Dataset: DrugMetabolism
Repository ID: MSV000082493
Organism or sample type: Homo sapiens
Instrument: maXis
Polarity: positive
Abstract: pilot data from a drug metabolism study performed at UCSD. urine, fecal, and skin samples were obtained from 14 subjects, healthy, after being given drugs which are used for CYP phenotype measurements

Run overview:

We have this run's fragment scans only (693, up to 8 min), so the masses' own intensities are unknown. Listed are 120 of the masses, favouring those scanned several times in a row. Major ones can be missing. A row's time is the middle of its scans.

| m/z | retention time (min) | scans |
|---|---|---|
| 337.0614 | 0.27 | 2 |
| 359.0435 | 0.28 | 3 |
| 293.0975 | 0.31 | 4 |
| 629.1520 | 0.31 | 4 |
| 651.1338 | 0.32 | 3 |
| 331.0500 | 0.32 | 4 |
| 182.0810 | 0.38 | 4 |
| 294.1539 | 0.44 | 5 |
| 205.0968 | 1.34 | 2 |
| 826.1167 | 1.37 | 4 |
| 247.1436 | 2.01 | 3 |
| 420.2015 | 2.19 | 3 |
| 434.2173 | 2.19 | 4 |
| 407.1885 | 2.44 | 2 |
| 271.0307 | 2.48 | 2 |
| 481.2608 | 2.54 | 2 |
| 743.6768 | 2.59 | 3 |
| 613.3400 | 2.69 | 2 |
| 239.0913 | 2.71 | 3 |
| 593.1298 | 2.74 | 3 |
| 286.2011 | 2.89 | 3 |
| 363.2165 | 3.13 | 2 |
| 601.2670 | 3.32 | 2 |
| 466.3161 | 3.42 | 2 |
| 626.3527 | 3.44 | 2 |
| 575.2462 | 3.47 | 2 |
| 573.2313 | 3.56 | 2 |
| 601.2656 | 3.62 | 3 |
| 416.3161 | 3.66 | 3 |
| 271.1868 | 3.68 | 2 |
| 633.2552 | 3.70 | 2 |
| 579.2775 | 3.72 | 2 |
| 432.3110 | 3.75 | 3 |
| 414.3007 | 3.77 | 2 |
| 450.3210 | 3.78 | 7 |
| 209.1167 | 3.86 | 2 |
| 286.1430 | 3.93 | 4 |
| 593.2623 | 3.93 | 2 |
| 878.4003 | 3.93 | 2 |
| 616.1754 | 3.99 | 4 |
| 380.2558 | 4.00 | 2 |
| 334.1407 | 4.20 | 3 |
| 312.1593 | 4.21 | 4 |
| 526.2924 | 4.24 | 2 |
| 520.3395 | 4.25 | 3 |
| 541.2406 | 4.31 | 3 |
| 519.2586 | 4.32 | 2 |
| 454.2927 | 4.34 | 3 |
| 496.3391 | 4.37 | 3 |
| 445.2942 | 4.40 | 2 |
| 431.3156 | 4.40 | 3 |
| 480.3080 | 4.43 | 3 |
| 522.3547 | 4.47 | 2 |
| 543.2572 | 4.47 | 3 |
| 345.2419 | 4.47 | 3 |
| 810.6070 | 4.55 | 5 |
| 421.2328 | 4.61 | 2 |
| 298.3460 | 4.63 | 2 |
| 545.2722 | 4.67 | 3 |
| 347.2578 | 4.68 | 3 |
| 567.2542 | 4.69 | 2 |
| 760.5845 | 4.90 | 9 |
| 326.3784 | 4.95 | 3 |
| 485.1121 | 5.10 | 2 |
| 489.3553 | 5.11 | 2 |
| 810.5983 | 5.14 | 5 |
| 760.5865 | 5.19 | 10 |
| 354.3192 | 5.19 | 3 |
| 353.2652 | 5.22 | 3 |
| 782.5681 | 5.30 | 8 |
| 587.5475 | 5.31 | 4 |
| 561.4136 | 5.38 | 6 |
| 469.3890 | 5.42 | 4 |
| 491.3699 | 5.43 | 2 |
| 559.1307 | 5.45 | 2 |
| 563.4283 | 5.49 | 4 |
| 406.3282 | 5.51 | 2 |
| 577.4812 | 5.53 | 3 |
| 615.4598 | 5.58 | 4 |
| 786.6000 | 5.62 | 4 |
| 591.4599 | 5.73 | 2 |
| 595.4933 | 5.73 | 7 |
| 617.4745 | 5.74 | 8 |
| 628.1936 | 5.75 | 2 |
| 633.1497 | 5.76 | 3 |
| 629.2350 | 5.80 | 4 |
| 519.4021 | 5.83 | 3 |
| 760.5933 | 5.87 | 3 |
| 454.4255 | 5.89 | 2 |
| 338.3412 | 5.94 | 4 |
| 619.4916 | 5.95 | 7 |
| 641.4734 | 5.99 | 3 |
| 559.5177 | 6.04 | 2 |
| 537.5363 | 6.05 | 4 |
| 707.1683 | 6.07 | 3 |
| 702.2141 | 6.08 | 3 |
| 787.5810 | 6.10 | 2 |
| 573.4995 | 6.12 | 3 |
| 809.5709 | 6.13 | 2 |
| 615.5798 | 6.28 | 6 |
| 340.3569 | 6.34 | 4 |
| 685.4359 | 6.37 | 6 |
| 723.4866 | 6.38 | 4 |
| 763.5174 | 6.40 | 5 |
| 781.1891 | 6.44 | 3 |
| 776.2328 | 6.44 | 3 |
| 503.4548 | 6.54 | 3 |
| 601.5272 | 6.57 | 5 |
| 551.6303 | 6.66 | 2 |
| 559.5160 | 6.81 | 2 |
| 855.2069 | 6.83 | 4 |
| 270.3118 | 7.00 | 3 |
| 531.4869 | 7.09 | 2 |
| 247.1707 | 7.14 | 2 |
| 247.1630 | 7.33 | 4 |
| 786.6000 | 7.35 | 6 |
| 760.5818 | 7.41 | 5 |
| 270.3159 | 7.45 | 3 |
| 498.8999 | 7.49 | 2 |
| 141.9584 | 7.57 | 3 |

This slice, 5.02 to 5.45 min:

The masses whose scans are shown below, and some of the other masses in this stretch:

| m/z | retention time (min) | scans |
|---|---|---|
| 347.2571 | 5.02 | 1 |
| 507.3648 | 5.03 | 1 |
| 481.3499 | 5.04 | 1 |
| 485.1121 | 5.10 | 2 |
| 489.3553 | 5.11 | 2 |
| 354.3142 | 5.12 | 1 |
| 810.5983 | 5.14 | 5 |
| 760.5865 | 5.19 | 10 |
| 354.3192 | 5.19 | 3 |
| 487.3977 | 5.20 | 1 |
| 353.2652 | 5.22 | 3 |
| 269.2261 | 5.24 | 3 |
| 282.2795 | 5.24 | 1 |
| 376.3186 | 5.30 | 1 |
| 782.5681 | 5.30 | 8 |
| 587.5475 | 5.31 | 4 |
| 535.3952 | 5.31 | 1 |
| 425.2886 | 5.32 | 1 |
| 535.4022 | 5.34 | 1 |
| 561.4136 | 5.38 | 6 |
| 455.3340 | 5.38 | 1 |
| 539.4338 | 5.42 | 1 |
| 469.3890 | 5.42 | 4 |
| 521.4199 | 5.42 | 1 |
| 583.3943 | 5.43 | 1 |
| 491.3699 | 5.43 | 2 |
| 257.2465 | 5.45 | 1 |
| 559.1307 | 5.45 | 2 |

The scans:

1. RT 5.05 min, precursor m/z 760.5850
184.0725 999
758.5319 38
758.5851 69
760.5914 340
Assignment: Lipid: PC 34:1 (C42H82NO8P, [M+H]+).
Peak assignments:
  184.0725 = C5H15NO4P+

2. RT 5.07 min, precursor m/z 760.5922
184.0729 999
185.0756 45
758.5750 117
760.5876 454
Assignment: A weak lead: SM 36:3;O3, C41H79N2O7P, [M+NH4]+. A better scan would help confirm this. Estimated probability 0.66.
Peak assignments:
  184.0729 = C5H15NO4P+
  760.5876 = precursor

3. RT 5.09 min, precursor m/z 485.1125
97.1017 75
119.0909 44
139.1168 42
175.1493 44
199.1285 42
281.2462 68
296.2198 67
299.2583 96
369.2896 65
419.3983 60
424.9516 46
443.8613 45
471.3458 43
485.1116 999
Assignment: Best ion formula, uncertain: C23H21F3N2NaO3S+. This ion alone may not settle the call.

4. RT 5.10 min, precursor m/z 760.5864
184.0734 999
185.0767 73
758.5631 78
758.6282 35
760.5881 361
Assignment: phosphatidylcholine; PC 34:1; C42H82NO8P; [M+H]+. Only the total of carbons and double bonds is known.
Peak assignments:
  184.0734 = C5H15NO4P+
  760.5881 = precursor

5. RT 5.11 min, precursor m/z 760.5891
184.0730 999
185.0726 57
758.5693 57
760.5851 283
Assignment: C42H83NO8P+; most likely C42H82NO8P as [M+H]+. No structure assigned. Estimated probability 0.96. Likely class: Glycerophospholipids.
Peak assignments:
  184.0730 = C5H15NO4P+
  760.5851 = precursor

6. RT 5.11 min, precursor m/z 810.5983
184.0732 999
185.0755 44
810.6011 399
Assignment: Level 3: PC 38:4 | C46H84NO8P | [M+H]+. Only the total of carbons and double bonds is known.
Peak assignments:
  184.0732 = C5H15NO4P+
  810.6011 = precursor

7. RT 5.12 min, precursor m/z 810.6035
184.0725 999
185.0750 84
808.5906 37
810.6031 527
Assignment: phosphatidylcholine; PC 38:4; C46H84NO8P; [M+H]+. Only the total of carbons and double bonds is known.
Peak assignments:
  184.0725 = C5H15NO4P+
  810.6031 = precursor

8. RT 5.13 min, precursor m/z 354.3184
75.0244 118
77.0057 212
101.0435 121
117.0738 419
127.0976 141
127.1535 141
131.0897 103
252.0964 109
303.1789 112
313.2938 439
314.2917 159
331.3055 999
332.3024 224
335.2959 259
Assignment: By mass alone: 127.0976 C5H11N4+. Formula: undetermined. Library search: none.

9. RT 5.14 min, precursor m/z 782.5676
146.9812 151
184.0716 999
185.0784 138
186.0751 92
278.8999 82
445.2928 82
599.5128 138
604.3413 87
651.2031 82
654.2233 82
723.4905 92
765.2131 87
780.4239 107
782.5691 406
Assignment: Composition C44H81NO8P+; not identified further.

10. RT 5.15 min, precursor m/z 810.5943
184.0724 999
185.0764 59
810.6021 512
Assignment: C46H85NO8P+; most likely C46H84NO8P as [M+H]+. No structure assigned. Estimated probability 0.95. Likely class: Glycerophospholipids.
Peak assignments:
  184.0724 = C5H15NO4P+
  810.6021 = precursor

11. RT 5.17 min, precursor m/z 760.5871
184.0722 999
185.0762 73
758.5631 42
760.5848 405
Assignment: phosphatidylcholine; PC 34:1; C42H82NO8P; [M+H]+. Only the total of carbons and double bonds is known.
Peak assignments:
  184.0722 = C5H15NO4P+
  760.5848 = precursor

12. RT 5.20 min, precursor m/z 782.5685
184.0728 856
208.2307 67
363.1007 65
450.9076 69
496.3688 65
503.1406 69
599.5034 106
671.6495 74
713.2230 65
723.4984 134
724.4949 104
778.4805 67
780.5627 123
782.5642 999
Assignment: Composition C42H82NNaO8P+; not identified further. Estimated probability 0.98. Likely class: Glycerophospholipids. This ion alone may not settle the call.
Peak assignments:
  599.5034 = C39H67O4+
  782.5642 = precursor

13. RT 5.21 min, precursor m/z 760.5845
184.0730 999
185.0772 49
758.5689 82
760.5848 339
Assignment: C42H83NO8P+; most likely C42H82NO8P as [M+H]+. No structure assigned. Estimated probability 0.96. Likely class: Glycerophospholipids.
Peak assignments:
  184.0730 = C5H15NO4P+
  760.5848 = precursor

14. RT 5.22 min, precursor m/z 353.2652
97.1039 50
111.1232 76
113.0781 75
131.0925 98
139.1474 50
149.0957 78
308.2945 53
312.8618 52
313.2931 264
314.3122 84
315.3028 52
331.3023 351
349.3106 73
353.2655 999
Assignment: Composition C19H38NaO4+; not identified further. This ion alone may not settle the call.

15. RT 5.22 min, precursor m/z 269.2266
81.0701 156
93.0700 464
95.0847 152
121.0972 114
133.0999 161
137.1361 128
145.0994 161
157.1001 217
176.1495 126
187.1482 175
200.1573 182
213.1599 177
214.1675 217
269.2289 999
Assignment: By mass alone: 95.0847 C7H11+, 93.0700 C7H9+, 81.0701 C6H9+. Formula: undetermined. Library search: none.

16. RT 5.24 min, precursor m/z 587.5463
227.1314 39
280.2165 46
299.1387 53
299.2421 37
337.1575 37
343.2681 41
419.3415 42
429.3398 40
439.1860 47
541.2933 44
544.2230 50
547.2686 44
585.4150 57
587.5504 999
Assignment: Best ion formula, uncertain: C36H72N2NaO2+. This ion alone may not settle the call.

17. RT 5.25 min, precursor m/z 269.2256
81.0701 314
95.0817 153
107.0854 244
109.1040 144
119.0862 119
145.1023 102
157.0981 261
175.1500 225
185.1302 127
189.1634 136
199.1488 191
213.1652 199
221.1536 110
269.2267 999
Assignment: Best ion formula, uncertain: C20H29+.

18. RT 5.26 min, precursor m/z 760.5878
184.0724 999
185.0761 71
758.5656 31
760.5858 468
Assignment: phosphatidylcholine; PC 34:1; C42H82NO8P; [M+H]+.
Peak assignments:
  184.0724 = C5H15NO4P+
  760.5858 = precursor

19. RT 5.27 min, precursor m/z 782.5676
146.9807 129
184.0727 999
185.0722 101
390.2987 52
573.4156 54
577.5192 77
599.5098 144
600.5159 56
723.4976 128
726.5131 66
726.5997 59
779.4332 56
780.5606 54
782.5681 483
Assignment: Composition C42H82NNaO8P+; not identified further. Estimated probability 0.98. Likely class: Glycerophospholipids. This ion alone may not settle the call.
Peak assignments:
  146.9807 = C2H5NaO4P+
  577.5192 = C37H69O4+

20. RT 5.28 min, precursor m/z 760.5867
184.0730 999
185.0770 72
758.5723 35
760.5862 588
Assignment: [M+H]+ of PC 34:1, C42H82NO8P (rule-based lipid annotation). Sum composition; the individual chains are not resolved.
Peak assignments:
  184.0730 = C5H15NO4P+
  760.5862 = precursor

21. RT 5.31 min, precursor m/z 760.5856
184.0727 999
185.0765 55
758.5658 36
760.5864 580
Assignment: Lipid: PC 34:1 (C42H82NO8P, [M+H]+). Sum composition; the individual chains are not resolved.
Peak assignments:
  184.0727 = C5H15NO4P+
  760.5864 = precursor

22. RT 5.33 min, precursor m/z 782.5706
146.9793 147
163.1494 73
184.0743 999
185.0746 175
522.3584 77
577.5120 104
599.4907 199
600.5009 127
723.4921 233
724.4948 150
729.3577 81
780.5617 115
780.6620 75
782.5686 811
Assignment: Best ion formula, uncertain: C44H81NO8P+.

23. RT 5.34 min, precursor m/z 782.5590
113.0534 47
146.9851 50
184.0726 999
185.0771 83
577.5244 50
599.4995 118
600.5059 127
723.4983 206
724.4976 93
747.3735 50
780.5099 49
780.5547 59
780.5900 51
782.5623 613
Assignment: Best ion formula, uncertain: C44H79NO8P+. What was isolated is the M+2 isotope of that ion. Estimated probability 0.53.

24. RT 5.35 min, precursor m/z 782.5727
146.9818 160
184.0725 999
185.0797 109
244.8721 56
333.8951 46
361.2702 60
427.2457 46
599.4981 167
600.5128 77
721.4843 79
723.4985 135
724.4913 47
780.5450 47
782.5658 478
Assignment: C44H81NO8P+; most likely C44H80NO8P as [M+H]+. No structure assigned. Estimated probability 0.81. Likely class: Glycerophospholipids. A better scan would help confirm this.
Peak assignments:
  184.0725 = C5H15NO4P+
  185.0797 = C9H13O4+
  724.4913 = C40H71NO8P+ (loss of C4H10)
  782.5658 = precursor

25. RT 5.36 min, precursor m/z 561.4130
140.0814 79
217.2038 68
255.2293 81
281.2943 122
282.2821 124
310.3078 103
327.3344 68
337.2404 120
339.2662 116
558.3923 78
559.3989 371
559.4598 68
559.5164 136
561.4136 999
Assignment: Best ion formula, uncertain: C32H58NaO6+. A better scan would help confirm this.

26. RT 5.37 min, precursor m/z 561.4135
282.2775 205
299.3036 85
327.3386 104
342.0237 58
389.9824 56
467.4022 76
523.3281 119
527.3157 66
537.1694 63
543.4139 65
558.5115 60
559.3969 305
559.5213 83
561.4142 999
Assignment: Best ion formula, uncertain: C34H57O6+.

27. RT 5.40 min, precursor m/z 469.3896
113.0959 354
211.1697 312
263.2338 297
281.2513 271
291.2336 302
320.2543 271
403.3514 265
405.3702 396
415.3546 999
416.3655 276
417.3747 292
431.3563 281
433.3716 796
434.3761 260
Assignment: Best ion formula, uncertain: C28H53O5+. A better scan would help confirm this.

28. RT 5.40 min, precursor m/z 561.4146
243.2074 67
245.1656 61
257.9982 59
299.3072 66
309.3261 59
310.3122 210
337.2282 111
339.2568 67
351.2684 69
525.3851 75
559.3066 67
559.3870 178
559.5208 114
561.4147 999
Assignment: Best ion formula, uncertain: C32H58NaO6+. A better scan would help confirm this.

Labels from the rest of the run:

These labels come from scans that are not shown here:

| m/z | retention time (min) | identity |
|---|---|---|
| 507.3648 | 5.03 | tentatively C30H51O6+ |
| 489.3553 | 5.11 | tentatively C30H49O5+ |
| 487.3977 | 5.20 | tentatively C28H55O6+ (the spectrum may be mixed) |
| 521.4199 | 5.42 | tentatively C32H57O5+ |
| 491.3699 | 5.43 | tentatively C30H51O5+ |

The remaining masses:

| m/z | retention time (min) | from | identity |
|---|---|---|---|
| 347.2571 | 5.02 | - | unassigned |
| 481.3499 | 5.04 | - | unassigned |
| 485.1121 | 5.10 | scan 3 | tentatively C23H21F3N2NaO3S+ |
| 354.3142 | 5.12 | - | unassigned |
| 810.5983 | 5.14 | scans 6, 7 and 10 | PC 38:4, C46H84NO8P [M+H]+ |
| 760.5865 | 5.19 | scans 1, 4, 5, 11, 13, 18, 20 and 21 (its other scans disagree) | PC 34:1, C42H82NO8P [M+H]+ |
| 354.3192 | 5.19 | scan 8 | unassigned |
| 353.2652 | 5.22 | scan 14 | probably C19H38NaO4+ |
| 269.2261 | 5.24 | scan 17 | tentatively C20H29+ |
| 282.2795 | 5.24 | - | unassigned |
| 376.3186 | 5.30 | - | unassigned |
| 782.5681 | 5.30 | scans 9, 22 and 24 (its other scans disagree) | probably C44H80NO8P [M+H]+ |
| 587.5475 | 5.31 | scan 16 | tentatively C36H72N2NaO2+ |
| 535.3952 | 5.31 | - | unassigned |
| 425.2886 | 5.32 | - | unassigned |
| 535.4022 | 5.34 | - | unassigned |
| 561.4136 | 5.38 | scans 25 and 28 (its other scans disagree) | tentatively C32H58NaO6+ |
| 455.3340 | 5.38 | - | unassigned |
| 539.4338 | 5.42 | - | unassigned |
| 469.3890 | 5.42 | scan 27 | tentatively C28H53O5+ |
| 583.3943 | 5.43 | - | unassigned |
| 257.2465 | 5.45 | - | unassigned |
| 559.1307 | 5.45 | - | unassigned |